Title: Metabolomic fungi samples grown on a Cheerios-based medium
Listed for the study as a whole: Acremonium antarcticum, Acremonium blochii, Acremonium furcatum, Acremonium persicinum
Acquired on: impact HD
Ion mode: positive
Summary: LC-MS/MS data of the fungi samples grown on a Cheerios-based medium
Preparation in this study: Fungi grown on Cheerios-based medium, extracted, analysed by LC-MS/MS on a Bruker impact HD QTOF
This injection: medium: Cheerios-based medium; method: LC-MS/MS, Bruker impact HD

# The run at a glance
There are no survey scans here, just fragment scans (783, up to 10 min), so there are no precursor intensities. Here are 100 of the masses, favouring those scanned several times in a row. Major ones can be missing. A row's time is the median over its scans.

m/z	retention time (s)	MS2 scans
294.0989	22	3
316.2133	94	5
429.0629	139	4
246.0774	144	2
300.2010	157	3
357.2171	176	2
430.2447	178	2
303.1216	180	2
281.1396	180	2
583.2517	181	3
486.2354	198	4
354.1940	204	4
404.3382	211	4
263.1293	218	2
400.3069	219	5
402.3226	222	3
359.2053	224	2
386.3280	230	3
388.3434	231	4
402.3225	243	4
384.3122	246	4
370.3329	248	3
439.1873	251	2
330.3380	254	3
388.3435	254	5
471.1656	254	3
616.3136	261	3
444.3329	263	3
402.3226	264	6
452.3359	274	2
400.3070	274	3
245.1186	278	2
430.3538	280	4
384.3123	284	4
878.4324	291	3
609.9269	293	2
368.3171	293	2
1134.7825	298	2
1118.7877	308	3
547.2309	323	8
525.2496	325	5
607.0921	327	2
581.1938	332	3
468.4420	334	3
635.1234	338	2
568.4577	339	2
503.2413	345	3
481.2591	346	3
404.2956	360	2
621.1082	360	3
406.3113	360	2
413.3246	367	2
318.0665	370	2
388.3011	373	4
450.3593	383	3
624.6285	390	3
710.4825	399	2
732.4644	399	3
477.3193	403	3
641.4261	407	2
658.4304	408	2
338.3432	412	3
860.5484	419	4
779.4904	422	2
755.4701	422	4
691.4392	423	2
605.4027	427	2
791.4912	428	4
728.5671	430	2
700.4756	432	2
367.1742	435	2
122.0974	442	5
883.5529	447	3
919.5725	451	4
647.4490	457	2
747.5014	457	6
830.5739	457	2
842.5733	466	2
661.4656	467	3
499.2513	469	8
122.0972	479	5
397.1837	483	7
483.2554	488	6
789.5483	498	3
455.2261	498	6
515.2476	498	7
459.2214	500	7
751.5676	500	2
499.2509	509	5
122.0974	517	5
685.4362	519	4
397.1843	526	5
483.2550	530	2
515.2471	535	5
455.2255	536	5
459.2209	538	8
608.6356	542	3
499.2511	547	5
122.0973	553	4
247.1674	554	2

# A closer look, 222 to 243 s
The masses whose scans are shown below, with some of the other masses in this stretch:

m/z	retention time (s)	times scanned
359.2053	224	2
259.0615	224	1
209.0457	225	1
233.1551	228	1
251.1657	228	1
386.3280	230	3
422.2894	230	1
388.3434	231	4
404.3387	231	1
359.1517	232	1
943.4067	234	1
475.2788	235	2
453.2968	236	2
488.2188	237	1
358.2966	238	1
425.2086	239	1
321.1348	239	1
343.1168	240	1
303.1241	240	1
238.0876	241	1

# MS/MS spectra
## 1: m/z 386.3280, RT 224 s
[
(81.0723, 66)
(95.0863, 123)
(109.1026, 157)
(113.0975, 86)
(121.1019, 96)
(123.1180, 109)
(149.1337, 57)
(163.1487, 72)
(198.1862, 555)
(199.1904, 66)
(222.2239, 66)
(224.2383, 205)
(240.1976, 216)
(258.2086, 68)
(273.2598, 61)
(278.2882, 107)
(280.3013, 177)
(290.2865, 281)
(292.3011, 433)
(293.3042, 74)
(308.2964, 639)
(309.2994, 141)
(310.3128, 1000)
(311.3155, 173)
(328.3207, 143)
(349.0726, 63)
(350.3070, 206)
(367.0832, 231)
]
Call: The ion is C22H44NO4+.
Peak formulas, by exact mass:
  95.0863 C7H11+
  109.1026 C8H13+
  113.0975 C7H13O+
  121.1019 C9H13+
  123.1180 C9H15+
  149.1337 C11H17+
  163.1487 C12H19+
  198.1862 C12H24NO+
  222.2239 C15H28N+
  224.2383 C15H30N+
  240.1976 C14H26NO2+
  258.2086 C14H28NO3+
  273.2598 C20H33+
  280.3013 C19H38N+
  290.2865 C20H36N+
  292.3011 C20H38N+ loss of C2H6O4
  308.2964 C20H38NO+ loss of C2H6O3
  310.3128 C20H40NO+ loss of C2H4O3
  350.3070 C22H40NO2+ loss of 2 H2O

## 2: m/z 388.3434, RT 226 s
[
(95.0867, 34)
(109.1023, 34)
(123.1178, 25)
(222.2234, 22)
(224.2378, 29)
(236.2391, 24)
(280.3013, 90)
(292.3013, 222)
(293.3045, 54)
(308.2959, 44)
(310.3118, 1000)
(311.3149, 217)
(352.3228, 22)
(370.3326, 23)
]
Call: Ion C22H46NO4+, likely [M+H]+ of C22H45NO4; structure open.
Peak formulas, by exact mass:
  280.3013 C19H38N+
  292.3013 C20H38N+
  308.2959 C20H38NO+
  310.3118 C20H40NO+ loss of C2H6O3

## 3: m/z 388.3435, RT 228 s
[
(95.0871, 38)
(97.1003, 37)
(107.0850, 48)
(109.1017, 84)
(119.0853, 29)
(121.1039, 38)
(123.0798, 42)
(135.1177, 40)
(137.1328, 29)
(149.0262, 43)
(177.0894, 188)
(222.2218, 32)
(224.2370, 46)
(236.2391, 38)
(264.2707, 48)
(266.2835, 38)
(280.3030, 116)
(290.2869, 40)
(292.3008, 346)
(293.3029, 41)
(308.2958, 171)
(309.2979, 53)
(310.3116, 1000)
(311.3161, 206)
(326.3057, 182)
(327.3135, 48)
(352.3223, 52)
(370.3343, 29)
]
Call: Ion C22H46NO4+, likely [M+H]+ of C22H45NO4; structure open.
Peak formulas, by exact mass:
  109.1017 C8H13+
  135.1177 C10H15+
  280.3030 C19H38N+
  292.3008 C20H38N+
  308.2958 C20H38NO+
  310.3116 C20H40NO+ loss of C2H6O3
  352.3223 C22H42NO2+ loss of 2 H2O

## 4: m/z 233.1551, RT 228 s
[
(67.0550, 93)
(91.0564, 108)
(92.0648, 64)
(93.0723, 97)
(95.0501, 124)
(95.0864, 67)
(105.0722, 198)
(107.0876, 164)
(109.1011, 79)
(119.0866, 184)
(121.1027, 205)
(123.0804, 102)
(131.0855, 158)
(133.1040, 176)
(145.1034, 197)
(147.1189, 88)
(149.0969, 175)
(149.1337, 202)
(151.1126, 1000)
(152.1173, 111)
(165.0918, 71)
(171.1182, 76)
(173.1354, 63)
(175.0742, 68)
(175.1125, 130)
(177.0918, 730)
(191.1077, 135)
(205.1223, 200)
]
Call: The ion is C15H21O2+.
Peak formulas, by exact mass:
  67.0550 C5H7+
  95.0501 C6H7O+
  95.0864 C7H11+
  109.1011 C8H13+
  119.0866 C9H11+
  121.1027 C9H13+
  123.0804 C8H11O+
  131.0855 C10H11+
  149.0969 C10H13O+ loss of C5H8O
  149.1337 C11H17+ loss of C4H4O2
  151.1126 C10H15O+ loss of C5H6O
  165.0918 C10H13O2+ loss of C5H8
  171.1182 C13H15+ loss of C2H6O2
  175.1125 C12H15O+ loss of C3H6O
  177.0918 C11H13O2+ loss of C4H8
  191.1077 C12H15O2+ loss of C3H6

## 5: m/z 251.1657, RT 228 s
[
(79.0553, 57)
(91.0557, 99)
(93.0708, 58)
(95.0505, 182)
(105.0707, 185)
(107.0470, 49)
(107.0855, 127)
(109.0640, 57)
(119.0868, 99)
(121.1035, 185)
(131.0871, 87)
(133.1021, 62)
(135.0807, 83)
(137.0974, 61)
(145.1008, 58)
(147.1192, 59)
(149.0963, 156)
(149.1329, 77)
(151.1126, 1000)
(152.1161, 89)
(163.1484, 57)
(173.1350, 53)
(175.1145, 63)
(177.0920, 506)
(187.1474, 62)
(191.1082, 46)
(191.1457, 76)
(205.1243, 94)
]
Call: Ion C15H23O3+, likely [M+H]+ of C15H22O3; structure open.
Peak formulas, by exact mass:
  79.0553 C6H7+
  91.0557 C7H7+
  93.0708 C7H9+
  95.0505 C6H7O+
  105.0707 C8H9+
  107.0855 C8H11+
  119.0868 C9H11+
  131.0871 C10H11+
  133.1021 C10H13+
  135.0807 C9H11O+
  137.0974 C9H13O+
  149.0963 C10H13O+
  149.1329 C11H17+
  151.1126 C10H15O+
  163.1484 C12H19+ loss of C3H4O3
  177.0920 C11H13O2+ loss of C4H10O
  191.1082 C12H15O2+ loss of C3H8O
  205.1243 C13H17O2+ loss of C2H6O

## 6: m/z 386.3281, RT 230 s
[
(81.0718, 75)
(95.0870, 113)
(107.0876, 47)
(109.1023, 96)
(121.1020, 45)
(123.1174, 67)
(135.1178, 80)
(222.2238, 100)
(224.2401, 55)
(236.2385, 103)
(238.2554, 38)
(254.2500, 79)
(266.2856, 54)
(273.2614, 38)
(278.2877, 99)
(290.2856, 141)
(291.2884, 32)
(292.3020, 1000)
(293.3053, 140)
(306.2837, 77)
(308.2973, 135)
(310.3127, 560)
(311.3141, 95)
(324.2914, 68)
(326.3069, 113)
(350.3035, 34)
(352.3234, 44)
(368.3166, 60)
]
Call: The ion is C22H44NO4+.
Peak formulas, by exact mass:
  95.0870 C7H11+
  109.1023 C8H13+
  121.1020 C9H13+
  123.1174 C9H15+
  135.1178 C10H15+
  222.2238 C15H28N+
  236.2385 C16H30N+
  254.2500 C16H32NO+
  266.2856 C18H36N+
  278.2877 C19H36N+
  290.2856 C20H36N+
  292.3020 C20H38N+ loss of C2H6O4
  308.2973 C20H38NO+ loss of C2H6O3
  310.3127 C20H40NO+ loss of C2H4O3
  324.2914 C20H38NO2+ loss of C2H6O2
  326.3069 C20H40NO2+ loss of C2H4O2

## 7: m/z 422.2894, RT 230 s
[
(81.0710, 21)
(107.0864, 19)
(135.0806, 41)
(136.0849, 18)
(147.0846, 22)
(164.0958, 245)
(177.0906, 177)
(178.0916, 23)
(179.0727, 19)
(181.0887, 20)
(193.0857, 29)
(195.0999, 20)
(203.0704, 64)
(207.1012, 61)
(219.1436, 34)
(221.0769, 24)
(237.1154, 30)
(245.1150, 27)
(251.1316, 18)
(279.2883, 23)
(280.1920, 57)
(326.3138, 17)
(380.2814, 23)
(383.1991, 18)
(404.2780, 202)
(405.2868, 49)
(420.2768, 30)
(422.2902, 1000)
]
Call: Ion formula probably C22H41NNaO5+.

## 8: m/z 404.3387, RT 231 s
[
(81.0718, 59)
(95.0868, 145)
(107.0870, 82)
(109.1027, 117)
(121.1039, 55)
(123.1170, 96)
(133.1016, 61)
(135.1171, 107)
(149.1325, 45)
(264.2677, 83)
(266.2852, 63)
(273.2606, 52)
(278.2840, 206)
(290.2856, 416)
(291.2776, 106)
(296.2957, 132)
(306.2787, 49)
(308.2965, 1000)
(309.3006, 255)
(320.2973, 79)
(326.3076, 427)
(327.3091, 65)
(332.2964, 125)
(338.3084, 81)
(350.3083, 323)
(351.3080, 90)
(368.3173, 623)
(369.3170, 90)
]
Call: The ion is C22H46NO5+.
Peak formulas, by exact mass:
  95.0868 C7H11+
  107.0870 C8H11+
  109.1027 C8H13+
  123.1170 C9H15+
  133.1016 C10H13+
  135.1171 C10H15+
  266.2852 C18H36N+
  273.2606 C20H33+
  290.2856 C20H36N+
  296.2957 C19H38NO+
  308.2965 C20H38NO+
  320.2973 C21H38NO+
  326.3076 C20H40NO2+ loss of C2H6O3
  332.2964 C22H38NO+
  338.3084 C21H40NO2+
  350.3083 C22H40NO2+ loss of 3 H2O
  368.3173 C22H42NO3+ loss of 2 H2O

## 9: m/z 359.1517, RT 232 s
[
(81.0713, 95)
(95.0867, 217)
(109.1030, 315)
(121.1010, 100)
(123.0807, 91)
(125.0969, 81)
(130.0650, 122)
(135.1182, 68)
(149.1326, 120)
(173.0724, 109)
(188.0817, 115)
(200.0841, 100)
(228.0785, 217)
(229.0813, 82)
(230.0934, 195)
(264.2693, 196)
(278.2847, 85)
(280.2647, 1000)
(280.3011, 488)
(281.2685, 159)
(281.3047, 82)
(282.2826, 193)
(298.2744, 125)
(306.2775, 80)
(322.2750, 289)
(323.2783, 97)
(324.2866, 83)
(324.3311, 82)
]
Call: The ion is C21H19N4O2+. A better scan would help confirm this. Much of the strong signal is not assigned to this ion.

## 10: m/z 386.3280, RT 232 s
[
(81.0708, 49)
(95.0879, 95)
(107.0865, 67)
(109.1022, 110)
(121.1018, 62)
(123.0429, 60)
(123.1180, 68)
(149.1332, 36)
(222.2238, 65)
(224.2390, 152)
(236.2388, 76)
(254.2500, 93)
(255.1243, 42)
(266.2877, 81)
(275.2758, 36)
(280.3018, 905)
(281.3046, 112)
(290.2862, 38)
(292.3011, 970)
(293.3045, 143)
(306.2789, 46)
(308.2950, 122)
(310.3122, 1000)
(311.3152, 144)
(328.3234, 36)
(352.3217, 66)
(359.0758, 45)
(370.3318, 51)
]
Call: The ion is C22H44NO4+.
Peak formulas, by exact mass:
  81.0708 C6H9+
  107.0865 C8H11+
  109.1022 C8H13+
  121.1018 C9H13+
  123.1180 C9H15+
  222.2238 C15H28N+
  224.2390 C15H30N+
  236.2388 C16H30N+
  254.2500 C16H32NO+
  280.3018 C19H38N+
  292.3011 C20H38N+ loss of C2H6O4
  310.3122 C20H40NO+ loss of C2H4O3

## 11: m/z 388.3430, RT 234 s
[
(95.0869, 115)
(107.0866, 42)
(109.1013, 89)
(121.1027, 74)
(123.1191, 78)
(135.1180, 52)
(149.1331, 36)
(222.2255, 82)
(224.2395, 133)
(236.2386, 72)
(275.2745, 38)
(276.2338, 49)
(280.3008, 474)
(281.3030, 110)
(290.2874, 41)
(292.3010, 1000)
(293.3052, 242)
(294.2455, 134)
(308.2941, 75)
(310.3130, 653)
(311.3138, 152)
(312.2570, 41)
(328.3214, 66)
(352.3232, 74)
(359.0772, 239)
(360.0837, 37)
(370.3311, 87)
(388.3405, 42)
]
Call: Ion C22H46NO4+, likely [M+H]+ of C22H45NO4; structure open.
Peak formulas, by exact mass:
  95.0869 C7H11+
  107.0866 C8H11+
  109.1013 C8H13+
  121.1027 C9H13+
  135.1180 C10H15+
  224.2395 C15H30N+
  280.3008 C19H38N+
  290.2874 C20H36N+
  292.3010 C20H38N+
  310.3130 C20H40NO+ loss of C2H6O3
  352.3232 C22H42NO2+ loss of 2 H2O
  388.3405 C22H46NO4+ (precursor)

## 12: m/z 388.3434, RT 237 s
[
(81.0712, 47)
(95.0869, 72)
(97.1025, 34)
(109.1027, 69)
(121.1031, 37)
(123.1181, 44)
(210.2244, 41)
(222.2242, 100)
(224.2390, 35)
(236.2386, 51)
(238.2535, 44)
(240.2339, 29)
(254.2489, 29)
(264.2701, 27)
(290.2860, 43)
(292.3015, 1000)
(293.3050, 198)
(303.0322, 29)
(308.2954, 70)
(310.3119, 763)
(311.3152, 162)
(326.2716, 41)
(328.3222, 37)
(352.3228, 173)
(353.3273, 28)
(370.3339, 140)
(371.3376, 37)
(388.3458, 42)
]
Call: Ion C22H46NO4+, likely [M+H]+ of C22H45NO4; structure open.
Peak formulas, by exact mass:
  81.0712 C6H9+
  95.0869 C7H11+
  109.1027 C8H13+
  123.1181 C9H15+
  238.2535 C16H32N+
  290.2860 C20H36N+
  292.3015 C20H38N+
  310.3119 C20H40NO+ loss of C2H6O3
  326.2716 C19H36NO3+
  352.3228 C22H42NO2+ loss of 2 H2O
  370.3339 C22H44NO3+ loss of H2O
  388.3458 C22H46NO4+ (precursor)

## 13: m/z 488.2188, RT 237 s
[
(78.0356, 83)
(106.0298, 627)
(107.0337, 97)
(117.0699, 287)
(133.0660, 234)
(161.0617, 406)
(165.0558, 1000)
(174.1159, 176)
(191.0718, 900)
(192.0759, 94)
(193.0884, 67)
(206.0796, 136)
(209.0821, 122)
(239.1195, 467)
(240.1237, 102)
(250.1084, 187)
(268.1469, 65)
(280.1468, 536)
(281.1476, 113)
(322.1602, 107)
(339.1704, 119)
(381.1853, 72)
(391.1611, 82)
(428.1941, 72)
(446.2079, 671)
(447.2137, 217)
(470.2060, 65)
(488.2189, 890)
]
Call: Ion C28H30N3O5+, likely [M+H]+ of C28H29N3O5; structure open. Likely class: Benzodioxoles.
Peak formulas, by exact mass:
  106.0298 C6H4NO+
  117.0699 C9H9+
  133.0660 C9H9O+
  161.0617 C10H9O2+
  165.0558 C9H9O3+
  174.1159 C11H14N2+•
  191.0718 C11H11O3+
  206.0796 C6H12N3O5+
  209.0821 C11H13O4+
  239.1195 C15H15N2O+
  250.1084 C13H16NO4+
  268.1469 C16H18N3O+
  280.1468 C17H18N3O+
  322.1602 C24H20N+
  381.1853 C22H25N2O4+
  488.2189 C28H30N3O5+ (precursor)
Ranked candidates for C28H29N3O5 [M+H]+:
  COc1cc(CC2CN(C(C)=O)C(Cc3ccccc3)CN2C(=O)c2ccncc2)cc2c1OCO2: 0.15
  COc1cc(CC2CN(C(C)=O)C(Cc3ccccc3)CN2C(=O)c2cccnc2)cc2c1OCO2: 0.09
  COc1cc(CC2CN(C(C)=O)C(Cc3ccccc3)CN2C(=O)c2ccccn2)cc2c1OCO2: 0.04
  none of these: 0.72

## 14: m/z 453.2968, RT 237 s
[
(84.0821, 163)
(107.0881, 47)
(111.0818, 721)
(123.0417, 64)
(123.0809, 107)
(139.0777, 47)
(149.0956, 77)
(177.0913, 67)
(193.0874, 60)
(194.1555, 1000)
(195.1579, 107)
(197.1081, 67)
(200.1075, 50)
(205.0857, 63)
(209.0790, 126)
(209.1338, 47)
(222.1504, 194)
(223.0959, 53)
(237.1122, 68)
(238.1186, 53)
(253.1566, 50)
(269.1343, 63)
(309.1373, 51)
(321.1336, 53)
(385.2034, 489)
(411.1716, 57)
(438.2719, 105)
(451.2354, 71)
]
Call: By mass alone: 111.0818 C7H11O+, 84.0821 C5H10N+.

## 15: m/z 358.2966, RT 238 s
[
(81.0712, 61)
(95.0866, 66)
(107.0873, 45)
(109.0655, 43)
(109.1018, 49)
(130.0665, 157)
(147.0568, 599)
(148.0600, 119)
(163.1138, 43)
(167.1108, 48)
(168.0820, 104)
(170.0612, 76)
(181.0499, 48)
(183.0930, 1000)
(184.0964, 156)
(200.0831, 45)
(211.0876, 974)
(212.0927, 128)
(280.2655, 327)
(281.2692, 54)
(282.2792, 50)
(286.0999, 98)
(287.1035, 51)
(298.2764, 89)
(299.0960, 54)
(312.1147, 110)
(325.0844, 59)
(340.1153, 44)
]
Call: By mass alone: 130.0665 C9H8N+, 95.0866 C7H11+, 81.0712 C6H9+.

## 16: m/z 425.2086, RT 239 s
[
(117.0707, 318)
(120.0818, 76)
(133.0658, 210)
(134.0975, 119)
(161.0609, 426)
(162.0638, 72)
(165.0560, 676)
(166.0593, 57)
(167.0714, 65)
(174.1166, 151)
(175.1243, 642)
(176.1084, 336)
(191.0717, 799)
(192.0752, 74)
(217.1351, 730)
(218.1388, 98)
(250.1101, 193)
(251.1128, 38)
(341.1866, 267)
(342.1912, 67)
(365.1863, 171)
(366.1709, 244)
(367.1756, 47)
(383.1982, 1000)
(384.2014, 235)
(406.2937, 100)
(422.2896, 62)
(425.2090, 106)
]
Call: [M+H]+ of Brasiliamide D (C24H28N2O5); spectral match. COc1cc(CC2CN(C(C)=O)C(Cc3ccccc3)CN2C(C)=O)cc2c1OCO2. (Organoheterocyclic compounds > Benzodioxoles).
Peak formulas, by exact mass:
  117.0707 C9H9+
  133.0658 C9H9O+
  134.0975 C9H12N+
  161.0609 C10H9O2+
  165.0560 C9H9O3+ (*Cc1cc(OC)c2c(c1)OCO2)
  167.0714 C9H11O3+ (*Cc1cc(OC)c2c(c1)OCO2)
  174.1166 C11H14N2+•
  175.1243 C11H15N2+
  176.1084 C11H14NO+
  191.0717 C11H11O3+
  217.1351 C13H17N2O+
  250.1101 C13H16NO4+
  366.1709 C22H24NO4+ loss of C2H5NO
  383.1982 C22H27N2O4+ loss of C2H2O
  425.2090 C24H29N2O5+ (precursor)

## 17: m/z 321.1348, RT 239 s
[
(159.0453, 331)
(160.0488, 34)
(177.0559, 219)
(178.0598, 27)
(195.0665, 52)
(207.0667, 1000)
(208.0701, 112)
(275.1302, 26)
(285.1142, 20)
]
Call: [M+H]+ of mycophenolic acid (C17H20O6); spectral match. OC(=O)CCC(C)=CCc1c(O)c2c(c(C)c1OC)COC2=O. Class: Organoheterocyclic compounds > Isocoumarans.
Peak formulas, by exact mass:
  159.0453 C10H7O2+
  177.0559 C10H9O3+
  195.0665 C10H11O4+ (*c1c(O)c2c(c(C)c1OC)COC2=O)
  207.0667 C11H11O4+ (*Cc1c(O)c2c(c(C)c1OC)COC2=O)
  275.1302 C16H19O4+ loss of CH2O2
  285.1142 C17H17O4+ loss of 2 H2O

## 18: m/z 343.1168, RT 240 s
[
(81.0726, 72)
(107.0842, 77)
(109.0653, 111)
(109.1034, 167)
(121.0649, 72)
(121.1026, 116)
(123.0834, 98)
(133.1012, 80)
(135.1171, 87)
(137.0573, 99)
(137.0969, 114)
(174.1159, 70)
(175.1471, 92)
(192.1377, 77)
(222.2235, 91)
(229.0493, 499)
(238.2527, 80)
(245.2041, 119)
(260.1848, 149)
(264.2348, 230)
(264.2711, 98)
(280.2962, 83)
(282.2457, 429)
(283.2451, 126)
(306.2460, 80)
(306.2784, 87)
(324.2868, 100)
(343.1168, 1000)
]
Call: Elutes with scan 17, and together they fit one molecule, C17H20O6, as [M+H]+ there and [M+Na]+ here. So this ion is probably C17H20NaO6+.

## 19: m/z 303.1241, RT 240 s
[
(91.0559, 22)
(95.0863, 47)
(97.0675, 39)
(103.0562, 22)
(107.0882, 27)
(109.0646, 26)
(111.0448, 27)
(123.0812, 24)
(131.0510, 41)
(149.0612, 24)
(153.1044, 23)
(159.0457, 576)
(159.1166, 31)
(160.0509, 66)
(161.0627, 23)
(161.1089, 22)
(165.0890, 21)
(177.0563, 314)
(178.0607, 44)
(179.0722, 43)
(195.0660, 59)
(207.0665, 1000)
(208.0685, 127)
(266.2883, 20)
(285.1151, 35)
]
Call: Elutes with scan 17, and together they fit one molecule, C17H20O6, as [M+H]+ there and [M+H-H2O]+ here. Likely mycophenolic acid, COc1c(C)c2c(c(O)c1CC=C(C)CCC(=O)O)C(=O)OC2 (C17H20O6, [M+H-H2O]+). Likely class: Isocoumarans.
Peak formulas, by exact mass:
  95.0863 C7H11+
  131.0510 C9H7O+
  159.0457 C10H7O2+
  177.0563 C10H9O3+
  179.0722 C10H11O3+
  195.0660 C10H11O4+ (*c1c(O)c2c(c(C)c1OC)COC2=O)
  207.0665 C11H11O4+ (*Cc1c(O)c2c(c(C)c1OC)COC2=O)
Ranked candidates for C17H20O6 [M+H-H2O]+:
  mycophenolic acid, COc1c(C)c2c(c(O)c1CC=C(C)CCC(=O)O)C(=O)OC2: 0.86
  COc1c(C)c2c(c(O)c1CC=C(C)CCC(=O)O)CC(=O)O2: 0.03
  none of these: 0.11

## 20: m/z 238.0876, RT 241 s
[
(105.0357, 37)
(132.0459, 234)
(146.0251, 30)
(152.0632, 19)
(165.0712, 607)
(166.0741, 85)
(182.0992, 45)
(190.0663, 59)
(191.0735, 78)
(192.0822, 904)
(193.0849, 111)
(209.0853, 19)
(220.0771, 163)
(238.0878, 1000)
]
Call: C15H11NO2, seen as [M+H]+. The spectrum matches Viridicatin, O=c1[nH]c2ccccc2c(-c2ccccc2)c1O (MSI level 2). The isomer O=c1[nH]c2ccccc2c(O)c1-c1ccccc1 fits about as well. Compound class: Quinolines and derivatives.
Peak formulas, by exact mass:
  132.0459 C8H6NO+
  165.0712 C13H9+ loss of C2H3NO2
  192.0822 C14H10N+ loss of CH2O2
  220.0771 C15H10NO+ loss of H2O
  238.0878 C15H12NO2+ (precursor)

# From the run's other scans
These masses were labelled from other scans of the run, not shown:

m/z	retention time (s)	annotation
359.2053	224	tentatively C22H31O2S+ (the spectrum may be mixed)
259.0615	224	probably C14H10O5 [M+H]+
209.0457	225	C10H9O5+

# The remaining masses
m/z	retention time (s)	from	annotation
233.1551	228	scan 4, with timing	probably [M+H-H2O]+ of the molecule that gives 251.1657 (C15H22O3)
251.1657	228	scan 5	probably C15H22O3 [M+H]+
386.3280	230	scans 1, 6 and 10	C22H44NO4+
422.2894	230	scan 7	tentatively C22H41NNaO5+
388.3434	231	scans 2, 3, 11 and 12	probably C22H45NO4 [M+H]+
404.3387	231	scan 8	C22H46NO5+
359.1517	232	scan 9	probably C21H19N4O2+ (the spectrum may be mixed)
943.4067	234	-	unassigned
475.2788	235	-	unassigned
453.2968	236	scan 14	unassigned
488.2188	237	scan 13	probably C28H29N3O5 [M+H]+
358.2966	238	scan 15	unassigned
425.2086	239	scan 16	putatively Brasiliamide D, C24H28N2O5 [M+H]+
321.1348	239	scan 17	putatively mycophenolic acid, C17H20O6 [M+H]+
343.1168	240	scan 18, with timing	probably [M+Na]+ of the molecule that gives 321.1348 (putatively mycophenolic acid)
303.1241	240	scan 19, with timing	probably [M+H-H2O]+ of the molecule that gives 321.1348 (putatively mycophenolic acid)
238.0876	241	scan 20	putatively Viridicatin or an isomer, C15H11NO2 [M+H]+

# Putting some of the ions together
- At 228 s, 2 masses probably come from one molecule, C15H22O3: 251.1657 [M+H]+ and 233.1551 [M+H-H2O]+.
- At 239 s, 3 masses probably come from one molecule, putatively mycophenolic acid (C17H20O6): 321.1348 [M+H]+, 343.1168 [M+Na]+ and 303.1241 [M+H-H2O]+.